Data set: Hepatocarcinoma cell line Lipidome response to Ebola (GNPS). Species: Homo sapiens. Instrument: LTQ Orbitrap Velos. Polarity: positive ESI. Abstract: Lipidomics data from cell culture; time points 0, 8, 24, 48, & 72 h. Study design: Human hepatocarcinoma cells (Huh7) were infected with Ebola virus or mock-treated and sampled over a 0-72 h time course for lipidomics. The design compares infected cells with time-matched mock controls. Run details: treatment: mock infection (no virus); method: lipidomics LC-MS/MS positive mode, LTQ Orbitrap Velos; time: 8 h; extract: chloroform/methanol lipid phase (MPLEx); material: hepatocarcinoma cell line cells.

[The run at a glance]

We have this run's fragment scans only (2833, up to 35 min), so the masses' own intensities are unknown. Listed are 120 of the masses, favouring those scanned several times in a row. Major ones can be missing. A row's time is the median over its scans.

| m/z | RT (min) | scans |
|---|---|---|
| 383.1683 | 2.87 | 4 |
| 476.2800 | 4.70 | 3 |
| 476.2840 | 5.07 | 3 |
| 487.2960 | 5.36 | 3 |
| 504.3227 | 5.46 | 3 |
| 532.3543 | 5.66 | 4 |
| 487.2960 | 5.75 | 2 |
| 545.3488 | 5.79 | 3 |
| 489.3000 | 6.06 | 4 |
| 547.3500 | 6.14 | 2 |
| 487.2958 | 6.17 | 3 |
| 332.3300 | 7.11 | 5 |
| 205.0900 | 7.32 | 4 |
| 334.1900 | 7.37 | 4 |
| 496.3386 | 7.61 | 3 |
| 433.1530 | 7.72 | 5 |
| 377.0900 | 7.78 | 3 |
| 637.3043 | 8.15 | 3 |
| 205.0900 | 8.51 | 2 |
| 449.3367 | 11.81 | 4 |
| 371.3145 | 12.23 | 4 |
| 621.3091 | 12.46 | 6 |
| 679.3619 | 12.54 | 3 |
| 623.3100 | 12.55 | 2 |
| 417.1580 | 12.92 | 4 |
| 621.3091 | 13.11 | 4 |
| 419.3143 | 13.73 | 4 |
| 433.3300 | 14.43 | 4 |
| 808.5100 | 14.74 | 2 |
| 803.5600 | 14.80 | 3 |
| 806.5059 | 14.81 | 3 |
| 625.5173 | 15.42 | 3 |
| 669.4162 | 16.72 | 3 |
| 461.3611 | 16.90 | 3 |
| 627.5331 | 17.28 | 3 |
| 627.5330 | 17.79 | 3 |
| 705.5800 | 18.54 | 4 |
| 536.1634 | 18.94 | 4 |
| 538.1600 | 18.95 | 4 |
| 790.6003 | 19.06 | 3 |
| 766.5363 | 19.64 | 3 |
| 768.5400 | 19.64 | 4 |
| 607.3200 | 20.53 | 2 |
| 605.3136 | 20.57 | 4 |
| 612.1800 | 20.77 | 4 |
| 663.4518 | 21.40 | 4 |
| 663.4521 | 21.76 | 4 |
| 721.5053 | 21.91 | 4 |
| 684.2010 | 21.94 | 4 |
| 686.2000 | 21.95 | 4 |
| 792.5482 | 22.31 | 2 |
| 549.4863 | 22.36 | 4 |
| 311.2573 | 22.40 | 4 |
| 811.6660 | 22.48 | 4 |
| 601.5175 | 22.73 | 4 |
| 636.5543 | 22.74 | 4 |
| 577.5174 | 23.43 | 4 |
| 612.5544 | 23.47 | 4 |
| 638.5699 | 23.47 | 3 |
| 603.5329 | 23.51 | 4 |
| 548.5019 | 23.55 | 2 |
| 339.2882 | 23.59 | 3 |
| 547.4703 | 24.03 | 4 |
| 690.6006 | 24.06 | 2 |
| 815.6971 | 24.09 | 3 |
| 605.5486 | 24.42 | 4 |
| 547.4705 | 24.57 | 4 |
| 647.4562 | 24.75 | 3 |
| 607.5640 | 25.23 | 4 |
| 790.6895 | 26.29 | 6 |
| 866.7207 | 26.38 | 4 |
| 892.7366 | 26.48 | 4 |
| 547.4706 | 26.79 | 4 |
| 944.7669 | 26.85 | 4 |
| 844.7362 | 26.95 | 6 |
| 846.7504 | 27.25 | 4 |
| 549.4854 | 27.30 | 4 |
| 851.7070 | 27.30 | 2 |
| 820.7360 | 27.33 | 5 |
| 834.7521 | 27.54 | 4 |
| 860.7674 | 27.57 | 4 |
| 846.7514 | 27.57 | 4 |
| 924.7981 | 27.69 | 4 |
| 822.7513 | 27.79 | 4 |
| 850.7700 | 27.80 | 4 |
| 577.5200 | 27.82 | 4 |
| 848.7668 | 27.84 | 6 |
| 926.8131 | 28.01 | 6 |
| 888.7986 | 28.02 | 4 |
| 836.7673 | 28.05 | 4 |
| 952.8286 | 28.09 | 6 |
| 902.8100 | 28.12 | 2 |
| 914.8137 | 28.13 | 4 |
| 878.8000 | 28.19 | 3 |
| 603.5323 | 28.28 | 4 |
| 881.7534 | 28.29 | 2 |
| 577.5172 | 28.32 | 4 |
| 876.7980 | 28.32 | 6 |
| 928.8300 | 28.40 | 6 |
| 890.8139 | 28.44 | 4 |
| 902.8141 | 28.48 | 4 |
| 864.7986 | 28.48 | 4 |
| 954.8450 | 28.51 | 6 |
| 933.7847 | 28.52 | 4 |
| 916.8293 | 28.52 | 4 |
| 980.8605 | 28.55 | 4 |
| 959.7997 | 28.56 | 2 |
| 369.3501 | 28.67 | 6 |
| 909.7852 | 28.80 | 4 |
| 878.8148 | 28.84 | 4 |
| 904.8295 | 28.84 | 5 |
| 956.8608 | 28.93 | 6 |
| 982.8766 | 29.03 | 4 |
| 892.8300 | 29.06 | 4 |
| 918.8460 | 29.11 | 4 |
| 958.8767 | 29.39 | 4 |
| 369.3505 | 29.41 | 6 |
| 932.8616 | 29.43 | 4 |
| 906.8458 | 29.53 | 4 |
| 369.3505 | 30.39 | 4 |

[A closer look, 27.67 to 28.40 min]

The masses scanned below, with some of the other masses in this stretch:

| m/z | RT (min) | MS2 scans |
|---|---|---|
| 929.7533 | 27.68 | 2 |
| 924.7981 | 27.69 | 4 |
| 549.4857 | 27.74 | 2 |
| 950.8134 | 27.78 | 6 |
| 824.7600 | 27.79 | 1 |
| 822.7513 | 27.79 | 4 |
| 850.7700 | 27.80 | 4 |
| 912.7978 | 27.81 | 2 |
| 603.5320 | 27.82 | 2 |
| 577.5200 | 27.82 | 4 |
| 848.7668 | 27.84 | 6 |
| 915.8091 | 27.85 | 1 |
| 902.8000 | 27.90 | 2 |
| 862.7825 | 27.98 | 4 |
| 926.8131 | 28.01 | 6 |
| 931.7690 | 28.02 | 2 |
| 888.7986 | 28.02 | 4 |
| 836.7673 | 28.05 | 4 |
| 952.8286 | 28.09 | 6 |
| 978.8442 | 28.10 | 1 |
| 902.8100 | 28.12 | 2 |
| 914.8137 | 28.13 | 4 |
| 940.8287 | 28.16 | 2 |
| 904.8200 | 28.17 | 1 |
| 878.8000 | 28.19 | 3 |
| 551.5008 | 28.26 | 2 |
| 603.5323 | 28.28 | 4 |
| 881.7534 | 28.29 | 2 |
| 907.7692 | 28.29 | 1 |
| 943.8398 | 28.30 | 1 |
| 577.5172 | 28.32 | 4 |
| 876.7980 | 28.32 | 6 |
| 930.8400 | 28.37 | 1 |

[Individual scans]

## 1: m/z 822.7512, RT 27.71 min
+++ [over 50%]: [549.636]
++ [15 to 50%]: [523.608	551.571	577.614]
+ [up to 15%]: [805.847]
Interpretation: Best ion formula, uncertain: C51H100NO6+. A better scan would help confirm this.

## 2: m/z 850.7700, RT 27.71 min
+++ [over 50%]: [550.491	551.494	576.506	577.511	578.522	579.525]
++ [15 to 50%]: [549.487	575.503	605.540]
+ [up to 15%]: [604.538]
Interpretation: Best ion formula, uncertain: C53H102NO6+. What was isolated is the M+2 isotope of that ion.

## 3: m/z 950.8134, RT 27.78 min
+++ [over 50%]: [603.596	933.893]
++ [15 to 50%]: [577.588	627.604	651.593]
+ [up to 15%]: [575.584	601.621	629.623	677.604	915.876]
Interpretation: Best ion formula, uncertain: C61H108NO6+.

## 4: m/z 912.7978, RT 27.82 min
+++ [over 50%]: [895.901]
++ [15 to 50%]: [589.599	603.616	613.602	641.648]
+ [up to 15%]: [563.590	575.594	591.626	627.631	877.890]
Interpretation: Best ion formula, uncertain: C58H106NO6+.

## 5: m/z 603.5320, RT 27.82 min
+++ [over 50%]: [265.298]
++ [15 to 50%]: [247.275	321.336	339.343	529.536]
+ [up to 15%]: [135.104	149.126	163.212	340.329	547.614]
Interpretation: Best ion formula, uncertain: C39H71O4+.

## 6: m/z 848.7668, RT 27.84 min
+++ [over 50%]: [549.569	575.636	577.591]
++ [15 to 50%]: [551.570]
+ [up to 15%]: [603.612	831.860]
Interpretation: The ion is C53H102NO6+. Confidence 0.95. Likely class: Glycerolipids. A better scan would help confirm this.
Assigned peaks:
  577.591 C39H77O2+

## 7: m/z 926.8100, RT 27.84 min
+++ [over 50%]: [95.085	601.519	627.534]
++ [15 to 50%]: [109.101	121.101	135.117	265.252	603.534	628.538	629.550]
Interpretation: Lipid: TG 56:5 (C59H104O6, [M+NH4]+).
Assigned peaks:
  95.085 C7H11+
  109.101 C8H13+
  121.101 C9H13+
  135.117 C10H15+
  265.252 C18H33O+
  601.519 C39H69O4+
  603.534 C39H71O4+
  627.534 C41H71O4+
  629.550 C41H73O4+

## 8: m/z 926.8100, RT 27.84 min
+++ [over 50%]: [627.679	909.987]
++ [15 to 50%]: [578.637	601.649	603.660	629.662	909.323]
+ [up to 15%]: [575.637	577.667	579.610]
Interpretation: Best ion formula, uncertain: C59H108NO6+. A better scan would help confirm this.

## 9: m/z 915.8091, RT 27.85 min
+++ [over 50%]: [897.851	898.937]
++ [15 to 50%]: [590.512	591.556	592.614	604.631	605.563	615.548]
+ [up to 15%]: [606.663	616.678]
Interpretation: Best ion formula, uncertain: C57H107N2O6+. This ion alone may not settle the call.

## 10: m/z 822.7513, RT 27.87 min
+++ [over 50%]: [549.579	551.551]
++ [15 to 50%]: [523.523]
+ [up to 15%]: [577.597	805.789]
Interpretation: Best ion formula, uncertain: C51H100NO6+. A better scan would help confirm this.

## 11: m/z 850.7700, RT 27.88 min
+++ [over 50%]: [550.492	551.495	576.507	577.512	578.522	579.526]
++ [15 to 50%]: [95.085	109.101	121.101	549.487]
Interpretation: Low-mass fragments fit 121.101 C9H13+, 109.101 C8H13+, 95.085 C7H11+. No confident formula. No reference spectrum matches.

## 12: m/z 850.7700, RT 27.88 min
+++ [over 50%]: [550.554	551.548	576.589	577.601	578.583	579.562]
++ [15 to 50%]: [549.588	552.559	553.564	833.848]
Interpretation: Best ion formula, uncertain: C53H102NO6+. What was isolated is the M+2 isotope of that ion.

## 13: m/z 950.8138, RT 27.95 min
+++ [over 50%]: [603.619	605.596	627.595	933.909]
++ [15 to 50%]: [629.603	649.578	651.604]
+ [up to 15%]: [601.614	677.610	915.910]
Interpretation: Best ion formula, uncertain: C61H108NO6+.

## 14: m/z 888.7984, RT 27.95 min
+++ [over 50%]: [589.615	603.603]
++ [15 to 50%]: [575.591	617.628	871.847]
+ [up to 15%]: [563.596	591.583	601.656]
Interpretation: The ion is C56H106NO6+. A better scan would help confirm this.

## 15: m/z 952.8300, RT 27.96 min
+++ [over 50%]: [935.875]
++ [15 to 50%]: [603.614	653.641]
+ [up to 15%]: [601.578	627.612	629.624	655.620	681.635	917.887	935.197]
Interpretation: Best ion formula, uncertain: C61H110NO6+. A better scan would help confirm this. Much of the strong signal is not assigned to this ion.

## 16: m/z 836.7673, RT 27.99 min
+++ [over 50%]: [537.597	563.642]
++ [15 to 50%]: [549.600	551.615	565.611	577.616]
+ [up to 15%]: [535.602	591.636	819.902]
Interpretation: Best ion formula, uncertain: C52H102NO6+. A better scan would help confirm this.

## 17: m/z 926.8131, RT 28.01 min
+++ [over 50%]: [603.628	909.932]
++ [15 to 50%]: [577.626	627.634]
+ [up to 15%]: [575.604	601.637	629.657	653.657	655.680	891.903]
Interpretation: Best ion formula, uncertain: C59H108NO6+.

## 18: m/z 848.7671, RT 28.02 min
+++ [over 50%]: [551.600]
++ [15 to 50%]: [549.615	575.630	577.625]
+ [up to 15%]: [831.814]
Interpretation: The ion is C53H102NO6+. A better scan would help confirm this.

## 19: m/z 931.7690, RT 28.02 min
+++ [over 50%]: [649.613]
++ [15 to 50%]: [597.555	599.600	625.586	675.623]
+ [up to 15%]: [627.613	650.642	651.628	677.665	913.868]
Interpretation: Comes out with scan 7, and the two masses fit one molecule, C59H104O6, as [M+NH4]+ there and [M+Na]+ here. So this ion is probably C59H104NaO6+.
Assigned peaks:
  649.613 C42H81O4+
  651.628 C42H83O4+
  675.623 C42H84NaO4+

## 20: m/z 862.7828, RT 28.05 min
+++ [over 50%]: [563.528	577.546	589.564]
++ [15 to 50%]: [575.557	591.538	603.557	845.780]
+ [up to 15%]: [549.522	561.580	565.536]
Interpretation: The ion is C54H104NO6+.

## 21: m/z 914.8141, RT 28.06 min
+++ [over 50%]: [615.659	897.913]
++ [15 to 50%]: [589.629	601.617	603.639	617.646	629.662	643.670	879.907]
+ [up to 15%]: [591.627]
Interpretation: Best ion formula, uncertain: C58H108NO6+.

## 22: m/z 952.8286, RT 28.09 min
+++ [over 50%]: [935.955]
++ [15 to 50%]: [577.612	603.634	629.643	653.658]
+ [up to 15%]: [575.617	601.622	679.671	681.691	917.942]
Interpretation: Best ion formula, uncertain: C61H110NO6+. A better scan would help confirm this.

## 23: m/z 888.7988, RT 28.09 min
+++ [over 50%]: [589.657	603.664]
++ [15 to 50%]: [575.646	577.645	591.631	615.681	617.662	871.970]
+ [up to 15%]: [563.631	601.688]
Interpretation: Best ion formula, uncertain: C56H106NO6+.

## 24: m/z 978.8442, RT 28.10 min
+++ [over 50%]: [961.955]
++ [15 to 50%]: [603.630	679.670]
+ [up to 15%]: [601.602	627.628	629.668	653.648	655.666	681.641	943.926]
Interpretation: Best ion formula, uncertain: C63H112NO6+. Much of the strong signal is not assigned to this ion.

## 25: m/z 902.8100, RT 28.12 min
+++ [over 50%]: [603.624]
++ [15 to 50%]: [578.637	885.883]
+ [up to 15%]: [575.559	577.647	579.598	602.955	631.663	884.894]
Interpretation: Best ion formula, uncertain: C57H108NO6+.

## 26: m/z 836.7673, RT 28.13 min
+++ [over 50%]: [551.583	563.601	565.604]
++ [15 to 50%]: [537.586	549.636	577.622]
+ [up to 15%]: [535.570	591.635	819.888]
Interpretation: Best ion formula, uncertain: C52H102NO6+. A better scan would help confirm this.

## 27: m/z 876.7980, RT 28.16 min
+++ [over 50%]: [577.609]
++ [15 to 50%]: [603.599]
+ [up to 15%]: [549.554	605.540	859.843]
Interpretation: Best ion formula, uncertain: C55H106NO6+. A better scan would help confirm this.

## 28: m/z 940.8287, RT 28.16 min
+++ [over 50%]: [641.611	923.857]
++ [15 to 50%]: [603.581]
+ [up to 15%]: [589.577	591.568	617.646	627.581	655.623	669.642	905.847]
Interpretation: The ion is C60H110NO6+. A better scan would help confirm this. Much of the strong signal is not assigned to this ion.

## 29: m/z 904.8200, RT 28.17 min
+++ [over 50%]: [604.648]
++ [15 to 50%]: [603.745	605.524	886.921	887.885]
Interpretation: Best ion formula, uncertain: C57H108NO6+. What was isolated is the M+2 isotope of that ion.

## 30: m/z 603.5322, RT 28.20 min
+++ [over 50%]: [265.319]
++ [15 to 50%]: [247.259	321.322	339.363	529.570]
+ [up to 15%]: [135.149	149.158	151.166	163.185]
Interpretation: The ion is C39H71O4+. A better scan would help confirm this.

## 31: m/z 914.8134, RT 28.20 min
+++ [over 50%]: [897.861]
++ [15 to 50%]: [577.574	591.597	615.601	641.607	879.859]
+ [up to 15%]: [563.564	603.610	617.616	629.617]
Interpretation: Best ion formula, uncertain: C58H108NO6+. A better scan would help confirm this. Much of the strong signal is not assigned to this ion.

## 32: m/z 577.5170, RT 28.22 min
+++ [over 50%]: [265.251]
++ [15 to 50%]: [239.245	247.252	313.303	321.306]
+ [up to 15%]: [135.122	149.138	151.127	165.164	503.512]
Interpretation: Best ion formula, uncertain: C37H69O4+.

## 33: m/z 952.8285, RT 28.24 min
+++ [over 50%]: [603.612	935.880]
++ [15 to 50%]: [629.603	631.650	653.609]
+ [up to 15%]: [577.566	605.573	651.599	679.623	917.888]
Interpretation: Best ion formula, uncertain: C61H110NO6+.

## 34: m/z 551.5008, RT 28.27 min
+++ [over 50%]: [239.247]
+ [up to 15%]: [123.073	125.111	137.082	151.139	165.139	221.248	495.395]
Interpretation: The ion is C35H67O4+. A better scan would help confirm this.

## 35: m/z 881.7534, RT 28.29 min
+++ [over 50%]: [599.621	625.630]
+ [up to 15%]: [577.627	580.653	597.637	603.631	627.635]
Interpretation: The ion is C55H102NaO6+. A better scan would help confirm this.

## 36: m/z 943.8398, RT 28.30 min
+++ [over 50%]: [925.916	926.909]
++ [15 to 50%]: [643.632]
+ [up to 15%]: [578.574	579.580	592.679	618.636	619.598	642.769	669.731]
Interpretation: Best ion formula, uncertain: C59H111N2O6+. This ion alone may not settle the call. Much of the strong signal is not assigned to this ion.

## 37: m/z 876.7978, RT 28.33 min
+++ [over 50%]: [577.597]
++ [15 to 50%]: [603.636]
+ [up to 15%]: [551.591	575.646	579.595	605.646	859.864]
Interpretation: Best ion formula, uncertain: C55H106NO6+. A better scan would help confirm this.

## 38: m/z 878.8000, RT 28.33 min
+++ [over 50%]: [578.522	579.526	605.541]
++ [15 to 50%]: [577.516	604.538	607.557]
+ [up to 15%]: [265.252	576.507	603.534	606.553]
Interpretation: No confident formula. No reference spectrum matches.

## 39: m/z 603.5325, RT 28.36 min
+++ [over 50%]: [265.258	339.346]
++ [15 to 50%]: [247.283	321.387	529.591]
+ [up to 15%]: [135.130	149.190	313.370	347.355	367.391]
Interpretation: Best ion formula, uncertain: C39H71O4+.

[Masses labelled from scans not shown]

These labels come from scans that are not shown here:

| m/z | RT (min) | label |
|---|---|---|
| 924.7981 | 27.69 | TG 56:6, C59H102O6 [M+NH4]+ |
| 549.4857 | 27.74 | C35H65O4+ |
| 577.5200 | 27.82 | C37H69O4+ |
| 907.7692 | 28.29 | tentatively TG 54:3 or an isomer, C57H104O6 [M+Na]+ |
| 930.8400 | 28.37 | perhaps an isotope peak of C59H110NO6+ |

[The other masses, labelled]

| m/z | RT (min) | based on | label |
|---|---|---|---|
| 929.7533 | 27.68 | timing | probably [M+Na]+ of the molecule that gives 924.7981 (TG 56:6) |
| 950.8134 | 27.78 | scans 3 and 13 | tentatively C61H108NO6+ |
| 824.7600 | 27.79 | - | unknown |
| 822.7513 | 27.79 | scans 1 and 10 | tentatively C51H100NO6+ |
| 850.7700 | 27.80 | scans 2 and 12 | perhaps an isotope peak of C53H102NO6+ |
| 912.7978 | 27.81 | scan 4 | tentatively C58H106NO6+ |
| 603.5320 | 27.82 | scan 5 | tentatively C39H71O4+ |
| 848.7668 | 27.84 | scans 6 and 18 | probably C53H102NO6+ |
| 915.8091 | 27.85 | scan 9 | tentatively C57H107N2O6+ |
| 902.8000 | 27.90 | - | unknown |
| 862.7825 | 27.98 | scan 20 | probably C54H104NO6+ |
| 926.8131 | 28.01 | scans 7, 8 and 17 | TG 56:5, C59H104O6 [M+NH4]+ |
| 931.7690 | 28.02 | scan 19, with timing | probably [M+Na]+ of the molecule that gives 926.8131 (TG 56:5) |
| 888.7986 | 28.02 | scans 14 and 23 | probably C56H106NO6+ |
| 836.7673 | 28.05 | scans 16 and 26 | tentatively C52H102NO6+ |
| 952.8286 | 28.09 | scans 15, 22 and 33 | tentatively C61H110NO6+ (the spectrum may be mixed) |
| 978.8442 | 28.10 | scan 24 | tentatively C63H112NO6+ (the spectrum may be mixed) |
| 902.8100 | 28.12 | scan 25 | tentatively C57H108NO6+ |
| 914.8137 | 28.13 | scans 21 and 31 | tentatively C58H108NO6+ |
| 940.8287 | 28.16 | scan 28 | probably C60H110NO6+ (the spectrum may be mixed) |
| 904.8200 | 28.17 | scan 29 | perhaps an isotope peak of C57H108NO6+ |
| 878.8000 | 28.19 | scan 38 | unknown |
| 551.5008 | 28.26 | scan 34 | probably C35H67O4+ |
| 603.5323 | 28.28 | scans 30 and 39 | probably C39H71O4+ |
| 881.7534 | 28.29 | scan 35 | probably C55H102NaO6+ |
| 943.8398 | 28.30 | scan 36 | tentatively C59H111N2O6+ (the spectrum may be mixed) |
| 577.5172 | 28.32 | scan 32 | tentatively C37H69O4+ |
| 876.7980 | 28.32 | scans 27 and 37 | tentatively C55H106NO6+ |

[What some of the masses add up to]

- At 27.69 min, 2 masses probably come from one molecule, TG 56:6 (C59H102O6): 924.7981 [M+NH4]+ and 929.7533 [M+Na]+.
- At 28.01 min, 2 masses probably come from one molecule, TG 56:5 (C59H104O6): 926.8131 [M+NH4]+ and 931.7690 [M+Na]+.